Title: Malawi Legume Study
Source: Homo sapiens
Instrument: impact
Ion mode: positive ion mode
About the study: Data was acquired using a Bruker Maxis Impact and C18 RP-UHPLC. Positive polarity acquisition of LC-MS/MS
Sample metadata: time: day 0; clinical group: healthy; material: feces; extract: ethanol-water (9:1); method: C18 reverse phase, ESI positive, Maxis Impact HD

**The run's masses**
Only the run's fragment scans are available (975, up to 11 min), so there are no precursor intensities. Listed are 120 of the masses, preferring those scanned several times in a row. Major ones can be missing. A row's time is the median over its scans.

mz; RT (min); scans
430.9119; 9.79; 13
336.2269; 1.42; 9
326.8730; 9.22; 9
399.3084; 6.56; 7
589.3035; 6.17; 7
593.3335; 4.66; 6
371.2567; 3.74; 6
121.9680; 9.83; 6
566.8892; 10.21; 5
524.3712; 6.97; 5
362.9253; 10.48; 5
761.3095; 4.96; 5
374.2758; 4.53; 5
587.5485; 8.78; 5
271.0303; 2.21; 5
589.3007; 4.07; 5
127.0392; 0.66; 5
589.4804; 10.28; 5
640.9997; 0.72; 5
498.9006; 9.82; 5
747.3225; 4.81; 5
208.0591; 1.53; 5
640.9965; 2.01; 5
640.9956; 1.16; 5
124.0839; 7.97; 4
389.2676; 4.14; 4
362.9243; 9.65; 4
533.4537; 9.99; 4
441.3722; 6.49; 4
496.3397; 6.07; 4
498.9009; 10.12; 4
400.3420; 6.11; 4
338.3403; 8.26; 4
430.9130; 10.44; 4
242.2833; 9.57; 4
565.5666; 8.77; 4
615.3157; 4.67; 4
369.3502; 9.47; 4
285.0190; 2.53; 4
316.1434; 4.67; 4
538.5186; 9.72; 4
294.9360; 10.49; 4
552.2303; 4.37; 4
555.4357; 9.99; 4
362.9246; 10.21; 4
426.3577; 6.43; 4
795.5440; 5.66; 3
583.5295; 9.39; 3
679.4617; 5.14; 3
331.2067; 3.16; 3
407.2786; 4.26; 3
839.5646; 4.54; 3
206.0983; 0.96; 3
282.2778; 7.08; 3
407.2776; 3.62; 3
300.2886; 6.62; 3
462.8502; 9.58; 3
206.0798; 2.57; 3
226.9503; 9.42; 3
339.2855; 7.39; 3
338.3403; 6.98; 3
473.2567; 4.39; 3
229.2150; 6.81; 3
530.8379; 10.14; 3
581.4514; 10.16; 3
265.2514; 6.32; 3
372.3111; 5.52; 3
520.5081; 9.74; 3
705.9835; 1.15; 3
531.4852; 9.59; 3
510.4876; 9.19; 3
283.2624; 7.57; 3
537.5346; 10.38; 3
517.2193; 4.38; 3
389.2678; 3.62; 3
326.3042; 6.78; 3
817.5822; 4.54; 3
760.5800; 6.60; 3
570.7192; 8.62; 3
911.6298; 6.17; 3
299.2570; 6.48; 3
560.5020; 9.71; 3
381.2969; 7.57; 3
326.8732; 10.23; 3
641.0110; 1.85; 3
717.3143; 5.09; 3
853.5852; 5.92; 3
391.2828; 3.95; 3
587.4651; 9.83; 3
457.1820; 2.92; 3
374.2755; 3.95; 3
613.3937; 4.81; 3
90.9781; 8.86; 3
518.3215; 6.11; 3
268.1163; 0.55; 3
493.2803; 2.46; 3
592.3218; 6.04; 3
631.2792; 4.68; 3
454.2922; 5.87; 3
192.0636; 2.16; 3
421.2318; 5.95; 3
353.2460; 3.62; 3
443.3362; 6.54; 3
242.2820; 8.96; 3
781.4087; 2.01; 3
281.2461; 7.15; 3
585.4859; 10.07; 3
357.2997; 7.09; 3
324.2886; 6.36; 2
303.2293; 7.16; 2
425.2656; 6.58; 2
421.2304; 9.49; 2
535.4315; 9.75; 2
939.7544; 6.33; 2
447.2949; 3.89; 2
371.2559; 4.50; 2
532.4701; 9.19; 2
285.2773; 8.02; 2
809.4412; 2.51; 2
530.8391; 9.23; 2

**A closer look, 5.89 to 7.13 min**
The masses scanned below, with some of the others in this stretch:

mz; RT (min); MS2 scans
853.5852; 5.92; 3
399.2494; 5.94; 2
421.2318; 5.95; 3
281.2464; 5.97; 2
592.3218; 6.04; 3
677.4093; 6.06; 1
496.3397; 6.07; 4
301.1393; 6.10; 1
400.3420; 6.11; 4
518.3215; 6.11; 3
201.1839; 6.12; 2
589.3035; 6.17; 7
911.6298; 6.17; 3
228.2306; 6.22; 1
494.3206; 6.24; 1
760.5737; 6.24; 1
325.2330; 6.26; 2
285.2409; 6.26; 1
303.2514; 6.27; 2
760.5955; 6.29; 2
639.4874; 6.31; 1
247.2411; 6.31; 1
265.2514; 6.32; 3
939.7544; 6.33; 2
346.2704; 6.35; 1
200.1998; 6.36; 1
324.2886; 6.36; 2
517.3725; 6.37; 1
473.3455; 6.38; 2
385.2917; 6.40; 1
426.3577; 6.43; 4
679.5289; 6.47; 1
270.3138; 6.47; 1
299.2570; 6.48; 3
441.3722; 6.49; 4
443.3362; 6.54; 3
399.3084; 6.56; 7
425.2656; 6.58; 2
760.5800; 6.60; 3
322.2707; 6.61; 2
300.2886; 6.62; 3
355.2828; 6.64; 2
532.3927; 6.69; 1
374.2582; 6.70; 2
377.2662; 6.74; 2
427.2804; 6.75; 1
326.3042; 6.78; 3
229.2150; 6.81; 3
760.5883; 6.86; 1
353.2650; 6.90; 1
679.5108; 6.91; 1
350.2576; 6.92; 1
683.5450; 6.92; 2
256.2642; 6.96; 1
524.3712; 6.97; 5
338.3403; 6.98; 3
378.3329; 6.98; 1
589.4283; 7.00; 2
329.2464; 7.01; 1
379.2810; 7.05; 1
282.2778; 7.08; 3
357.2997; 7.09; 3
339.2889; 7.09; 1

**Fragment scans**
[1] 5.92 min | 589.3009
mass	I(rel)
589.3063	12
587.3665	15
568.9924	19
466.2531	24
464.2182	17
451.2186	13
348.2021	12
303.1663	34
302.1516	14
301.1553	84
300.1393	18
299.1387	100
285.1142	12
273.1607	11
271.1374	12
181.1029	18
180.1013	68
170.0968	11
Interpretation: Tentative composition C33H41N4O6+. Likely class: Tetrapyrroles and derivatives.
Fragment ions:
- 170.0968: C12H12N+
- 180.1013: C10H14NO2+
- 271.1374: C11H19N4O4+
- 273.1607: C16H21N2O2+
- 299.1387: C17H19N2O3+
- 301.1553: C17H21N2O3+
- 303.1663: C12H23N4O5+
- 451.2186: C26H31N2O5+
- 589.3063: C33H41N4O6+ (precursor)

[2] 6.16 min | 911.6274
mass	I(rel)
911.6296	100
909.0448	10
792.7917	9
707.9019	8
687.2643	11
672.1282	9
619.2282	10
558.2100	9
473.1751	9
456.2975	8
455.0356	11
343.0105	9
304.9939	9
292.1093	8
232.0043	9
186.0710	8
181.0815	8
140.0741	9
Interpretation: Tentative composition C45H92NaO16+. This ion alone may not settle the call.

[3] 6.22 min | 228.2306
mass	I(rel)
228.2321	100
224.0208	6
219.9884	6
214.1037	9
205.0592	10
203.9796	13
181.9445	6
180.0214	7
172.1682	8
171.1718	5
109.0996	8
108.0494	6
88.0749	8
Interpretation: Composition C14H30NO+; not identified further. This scan alone may not settle the call.

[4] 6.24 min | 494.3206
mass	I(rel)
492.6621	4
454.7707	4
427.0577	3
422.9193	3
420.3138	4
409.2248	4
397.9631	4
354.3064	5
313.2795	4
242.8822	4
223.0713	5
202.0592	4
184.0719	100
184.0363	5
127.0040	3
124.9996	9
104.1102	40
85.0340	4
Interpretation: A weak lead: LPC 16:1, C24H48NO7P, [M+H]+.
Fragment ions:
- 124.9996: C2H6O4P+
- 184.0363: C4H11NO5P+
- 184.0719: C5H15NO4P+
- 223.0713: C8H16O5P+

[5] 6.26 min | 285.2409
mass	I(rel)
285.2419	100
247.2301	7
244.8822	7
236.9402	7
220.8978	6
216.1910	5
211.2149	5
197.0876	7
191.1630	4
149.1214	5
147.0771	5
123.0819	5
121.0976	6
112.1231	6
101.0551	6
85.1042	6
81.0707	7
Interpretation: Tentative composition C17H33O3+. This scan alone may not settle the call.

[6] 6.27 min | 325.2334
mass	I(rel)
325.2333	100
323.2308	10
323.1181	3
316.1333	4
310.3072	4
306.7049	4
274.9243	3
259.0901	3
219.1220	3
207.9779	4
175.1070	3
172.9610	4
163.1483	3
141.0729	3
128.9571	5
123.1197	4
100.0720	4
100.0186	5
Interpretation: Composition C17H34NaO4+; not identified further. This ion alone may not settle the call.

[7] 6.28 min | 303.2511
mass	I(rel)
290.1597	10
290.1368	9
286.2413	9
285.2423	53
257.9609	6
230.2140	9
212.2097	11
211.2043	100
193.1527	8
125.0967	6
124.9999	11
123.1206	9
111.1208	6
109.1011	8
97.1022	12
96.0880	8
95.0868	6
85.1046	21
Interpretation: A weak lead: MG 14:0, C17H34O4, [M+H]+. This scan alone may not settle the call.
Fragment ions:
- 97.1022: C7H13+
- 109.1011: C8H13+
- 125.0967: C8H13O+
- 211.2043: C14H27O+
- 285.2423: C17H33O3+

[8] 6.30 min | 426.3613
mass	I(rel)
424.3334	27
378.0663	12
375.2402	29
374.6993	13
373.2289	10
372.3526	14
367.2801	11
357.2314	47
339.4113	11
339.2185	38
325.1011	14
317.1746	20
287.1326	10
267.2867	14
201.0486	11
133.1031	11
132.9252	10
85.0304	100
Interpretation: Composition C25H48NO4+; not identified further. This scan alone may not settle the call. Much of the strong signal is not assigned to this ion.

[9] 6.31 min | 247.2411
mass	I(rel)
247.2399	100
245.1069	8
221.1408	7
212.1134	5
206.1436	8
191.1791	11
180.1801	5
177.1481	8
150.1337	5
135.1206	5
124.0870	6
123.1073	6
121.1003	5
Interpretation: Composition C18H31+; not identified further. This scan alone may not settle the call.

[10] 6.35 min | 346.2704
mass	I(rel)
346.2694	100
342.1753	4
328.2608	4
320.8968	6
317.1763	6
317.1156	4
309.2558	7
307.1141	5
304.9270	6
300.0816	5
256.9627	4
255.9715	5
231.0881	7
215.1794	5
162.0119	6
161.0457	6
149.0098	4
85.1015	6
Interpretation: Composition C20H37NNaO2+; not identified further. This ion alone may not settle the call.

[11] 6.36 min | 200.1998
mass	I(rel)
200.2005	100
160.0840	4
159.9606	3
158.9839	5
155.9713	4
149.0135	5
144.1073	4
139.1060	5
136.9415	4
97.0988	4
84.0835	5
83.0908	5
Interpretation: Composition C12H26NO+; not identified further. This scan alone may not settle the call.

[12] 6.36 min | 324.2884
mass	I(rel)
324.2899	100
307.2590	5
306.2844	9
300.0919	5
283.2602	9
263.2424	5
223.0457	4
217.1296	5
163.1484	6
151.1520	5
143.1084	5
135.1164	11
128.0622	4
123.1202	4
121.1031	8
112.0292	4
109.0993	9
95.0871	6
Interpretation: Tentative composition C20H38NO2+.

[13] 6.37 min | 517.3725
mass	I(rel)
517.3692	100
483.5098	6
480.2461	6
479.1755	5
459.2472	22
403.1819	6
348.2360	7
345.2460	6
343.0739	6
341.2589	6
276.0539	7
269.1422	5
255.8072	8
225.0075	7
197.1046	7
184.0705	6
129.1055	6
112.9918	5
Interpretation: Tentative composition C26H54NaO8+. This ion alone may not settle the call.

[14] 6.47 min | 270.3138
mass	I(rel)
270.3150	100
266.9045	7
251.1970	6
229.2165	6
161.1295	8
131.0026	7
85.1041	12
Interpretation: Tentative composition C18H40N+. This scan alone may not settle the call.

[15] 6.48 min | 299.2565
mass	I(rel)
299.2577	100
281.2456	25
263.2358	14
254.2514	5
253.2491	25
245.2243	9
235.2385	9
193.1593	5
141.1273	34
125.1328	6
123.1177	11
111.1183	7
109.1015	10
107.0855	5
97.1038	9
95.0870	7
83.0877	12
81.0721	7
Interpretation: Likely formula C18H34O3 ([M+H]+, ion C18H35O3+).
Chance of each structure for C18H34O3 [M+H]+:
- 0.26 10-Oxooctadecanoic acid, CCCCCCCCC(=O)CCCCCCCCC(=O)O
- 0.05 FA 18:1+1O, CCCCCCCCC1OC1CCCCCCCC(=O)O
- 0.69 other
Fragment ions:
- 107.0855: C8H11+
- 109.1015: C8H13+
- 123.1177: C9H15+
- 125.1328: C9H17+
- 141.1273: C9H17O+
- 245.2243: C18H29+
- 263.2358: C18H31O+
- 281.2456: C18H33O2+
- 299.2577: C18H35O3+ (precursor)

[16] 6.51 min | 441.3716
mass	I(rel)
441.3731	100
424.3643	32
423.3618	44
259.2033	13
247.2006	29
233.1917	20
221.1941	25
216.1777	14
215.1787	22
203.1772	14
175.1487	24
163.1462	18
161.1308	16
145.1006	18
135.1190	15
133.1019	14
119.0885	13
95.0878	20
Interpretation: Composition C30H49O2+; not identified further.

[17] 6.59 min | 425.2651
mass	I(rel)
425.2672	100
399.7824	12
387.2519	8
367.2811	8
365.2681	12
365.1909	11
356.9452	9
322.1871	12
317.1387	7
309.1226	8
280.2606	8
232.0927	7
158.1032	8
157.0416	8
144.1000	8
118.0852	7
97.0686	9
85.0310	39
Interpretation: Tentative composition C27H37O4+. This scan alone may not settle the call.

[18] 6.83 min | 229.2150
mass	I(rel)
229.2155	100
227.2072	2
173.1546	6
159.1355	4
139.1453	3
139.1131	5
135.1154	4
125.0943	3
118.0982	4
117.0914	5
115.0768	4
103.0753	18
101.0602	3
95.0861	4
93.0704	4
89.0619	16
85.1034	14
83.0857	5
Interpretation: Composition C14H29O2+; not identified further. This scan alone may not settle the call.

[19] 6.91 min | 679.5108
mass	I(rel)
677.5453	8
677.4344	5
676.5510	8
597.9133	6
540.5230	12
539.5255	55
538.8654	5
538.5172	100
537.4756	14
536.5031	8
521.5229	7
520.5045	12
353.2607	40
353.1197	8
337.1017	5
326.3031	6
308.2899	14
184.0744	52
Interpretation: Tentative composition C36H73NO8P+. What was isolated is the M+1 isotope of that ion.

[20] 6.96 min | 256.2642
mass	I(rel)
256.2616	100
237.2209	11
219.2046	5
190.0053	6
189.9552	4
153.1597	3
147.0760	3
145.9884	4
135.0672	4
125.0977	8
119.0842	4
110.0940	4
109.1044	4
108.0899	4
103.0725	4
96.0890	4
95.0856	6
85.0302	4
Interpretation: Tentative composition C16H34NO+. This scan alone may not settle the call.

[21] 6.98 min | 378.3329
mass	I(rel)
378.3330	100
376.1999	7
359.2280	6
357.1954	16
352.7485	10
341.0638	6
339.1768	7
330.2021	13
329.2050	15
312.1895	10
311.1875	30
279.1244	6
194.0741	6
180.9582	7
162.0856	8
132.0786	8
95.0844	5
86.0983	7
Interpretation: Composition C22H45NNaO2+; not identified further. This ion alone may not settle the call.

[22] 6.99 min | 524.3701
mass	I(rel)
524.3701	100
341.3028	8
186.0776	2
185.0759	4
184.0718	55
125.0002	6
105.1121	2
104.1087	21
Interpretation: Composition C26H55NO7P+; not identified further. Likely class: Glycerophospholipids. This scan alone may not settle the call.
Fragment ions:
- 125.0002: C2H6O4P+
- 184.0718: C5H15NO4P+
- 341.3028: C21H41O3+
- 524.3701: C26H55NO7P+ (precursor)

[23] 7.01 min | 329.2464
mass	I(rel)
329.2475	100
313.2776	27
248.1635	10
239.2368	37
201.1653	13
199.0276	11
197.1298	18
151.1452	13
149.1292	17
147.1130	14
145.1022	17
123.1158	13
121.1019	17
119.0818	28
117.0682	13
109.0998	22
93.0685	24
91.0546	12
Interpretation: Tentative composition C22H33O2+.

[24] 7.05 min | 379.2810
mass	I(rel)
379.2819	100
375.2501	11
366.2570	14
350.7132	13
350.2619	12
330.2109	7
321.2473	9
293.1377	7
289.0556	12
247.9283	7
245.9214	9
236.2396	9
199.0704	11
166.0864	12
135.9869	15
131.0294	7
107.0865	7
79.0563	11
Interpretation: Composition C21H40NaO4+; not identified further. This ion alone may not settle the call.

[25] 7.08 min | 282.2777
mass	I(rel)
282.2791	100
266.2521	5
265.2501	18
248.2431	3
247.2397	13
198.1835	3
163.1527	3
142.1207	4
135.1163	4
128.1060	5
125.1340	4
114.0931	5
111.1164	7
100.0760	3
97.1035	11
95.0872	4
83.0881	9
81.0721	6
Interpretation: Lipid FA 18:1 amide (C18H35NO, [M+H]+); chains and positions are not fixed.

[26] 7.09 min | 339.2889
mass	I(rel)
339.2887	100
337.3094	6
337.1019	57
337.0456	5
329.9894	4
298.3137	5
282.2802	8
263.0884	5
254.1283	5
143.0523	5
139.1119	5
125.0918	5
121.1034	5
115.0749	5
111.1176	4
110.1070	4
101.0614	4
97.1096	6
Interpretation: Composition C21H39O3+; not identified further. This scan alone may not settle the call.

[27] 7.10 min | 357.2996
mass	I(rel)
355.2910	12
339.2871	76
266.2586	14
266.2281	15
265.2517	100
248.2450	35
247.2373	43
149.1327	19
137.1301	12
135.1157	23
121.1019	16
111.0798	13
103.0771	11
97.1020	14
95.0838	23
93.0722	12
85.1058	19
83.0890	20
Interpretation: Composition C21H41O4+; not identified further. This scan alone may not settle the call.
Fragment ions:
- 97.1020: C7H13+
- 111.0798: C7H11O+
- 121.1019: C9H13+
- 135.1157: C10H15+
- 149.1327: C11H17+
- 265.2517: C18H33O+
- 339.2871: C21H39O3+

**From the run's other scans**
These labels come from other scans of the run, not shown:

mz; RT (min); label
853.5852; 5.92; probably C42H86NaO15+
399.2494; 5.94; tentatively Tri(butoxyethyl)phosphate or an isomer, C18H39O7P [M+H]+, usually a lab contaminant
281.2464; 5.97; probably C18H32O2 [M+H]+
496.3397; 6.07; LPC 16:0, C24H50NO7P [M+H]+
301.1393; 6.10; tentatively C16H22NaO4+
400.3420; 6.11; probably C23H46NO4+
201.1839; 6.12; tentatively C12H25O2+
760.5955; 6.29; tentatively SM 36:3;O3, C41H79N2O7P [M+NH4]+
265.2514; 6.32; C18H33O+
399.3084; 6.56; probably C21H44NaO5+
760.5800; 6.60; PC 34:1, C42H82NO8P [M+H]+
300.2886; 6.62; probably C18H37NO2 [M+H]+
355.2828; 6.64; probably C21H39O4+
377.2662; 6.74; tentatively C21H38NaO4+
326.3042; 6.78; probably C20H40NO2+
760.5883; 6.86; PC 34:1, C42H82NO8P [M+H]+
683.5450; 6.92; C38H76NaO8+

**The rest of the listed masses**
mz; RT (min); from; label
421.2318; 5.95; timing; probably [M+Na]+ of the molecule that gives 399.2494 (tentatively Tri(butoxyethyl)phosphate or an isomer), usually a lab contaminant
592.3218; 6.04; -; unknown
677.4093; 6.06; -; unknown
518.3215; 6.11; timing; probably [M+Na]+ of the molecule that gives 496.3397 (LPC 16:0)
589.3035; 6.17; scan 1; tentatively C33H41N4O6+
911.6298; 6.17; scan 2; tentatively C45H92NaO16+
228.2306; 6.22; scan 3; probably C14H30NO+
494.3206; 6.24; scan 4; tentatively LPC 16:1, C24H48NO7P [M+H]+
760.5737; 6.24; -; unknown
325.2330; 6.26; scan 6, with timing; probably [M+Na]+ of the molecule that gives 303.2514 (tentatively MG 14:0)
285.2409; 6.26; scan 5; tentatively C17H33O3+
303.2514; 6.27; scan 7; tentatively MG 14:0, C17H34O4 [M+H]+
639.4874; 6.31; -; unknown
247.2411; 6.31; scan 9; probably C18H31+
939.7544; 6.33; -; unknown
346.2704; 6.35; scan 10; probably C20H37NNaO2+
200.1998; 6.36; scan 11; probably C12H26NO+
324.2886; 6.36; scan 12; tentatively C20H38NO2+
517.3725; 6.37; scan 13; tentatively C26H54NaO8+
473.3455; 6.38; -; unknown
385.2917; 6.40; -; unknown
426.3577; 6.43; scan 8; probably C25H48NO4+ (the spectrum may be mixed)
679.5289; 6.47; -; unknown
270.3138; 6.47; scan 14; tentatively C18H40N+
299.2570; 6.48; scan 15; probably C18H34O3 [M+H]+
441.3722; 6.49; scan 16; probably C30H49O2+
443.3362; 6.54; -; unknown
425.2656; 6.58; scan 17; tentatively C27H37O4+
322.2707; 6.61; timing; probably [M+Na]+ of the molecule that gives 300.2886 (C18H37NO2)
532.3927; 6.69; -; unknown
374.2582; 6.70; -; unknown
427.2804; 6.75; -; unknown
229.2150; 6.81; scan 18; probably C14H29O2+
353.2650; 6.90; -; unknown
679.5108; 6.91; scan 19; perhaps an isotope peak of C36H73NO8P+
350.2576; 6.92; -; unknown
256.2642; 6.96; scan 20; tentatively C16H34NO+
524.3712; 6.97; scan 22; probably C26H55NO7P+
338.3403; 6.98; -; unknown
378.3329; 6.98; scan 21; probably C22H45NNaO2+
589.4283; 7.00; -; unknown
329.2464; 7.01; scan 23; tentatively C22H33O2+
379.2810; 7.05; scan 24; probably C21H40NaO4+
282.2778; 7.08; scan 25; likely FA 18:1 amide, C18H35NO [M+H]+, usually a lab contaminant
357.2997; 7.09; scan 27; probably C21H41O4+
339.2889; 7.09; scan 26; probably C21H39O3+

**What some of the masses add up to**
- At 5.94 min, 2 masses probably come from one molecule, tentatively Tri(butoxyethyl)phosphate or an isomer (C18H39O7P), usually a lab contaminant: 399.2494 [M+H]+ and 421.2318 [M+Na]+.
- At 6.07 min, 2 masses probably come from one molecule, LPC 16:0 (C24H50NO7P): 496.3397 [M+H]+ and 518.3215 [M+Na]+.
- At 6.27 min, 2 masses probably come from one molecule, tentatively MG 14:0 (C17H34O4): 303.2514 [M+H]+ and 325.2330 [M+Na]+.
- At 6.62 min, 2 masses probably come from one molecule, C18H37NO2: 300.2886 [M+H]+ and 322.2707 [M+Na]+.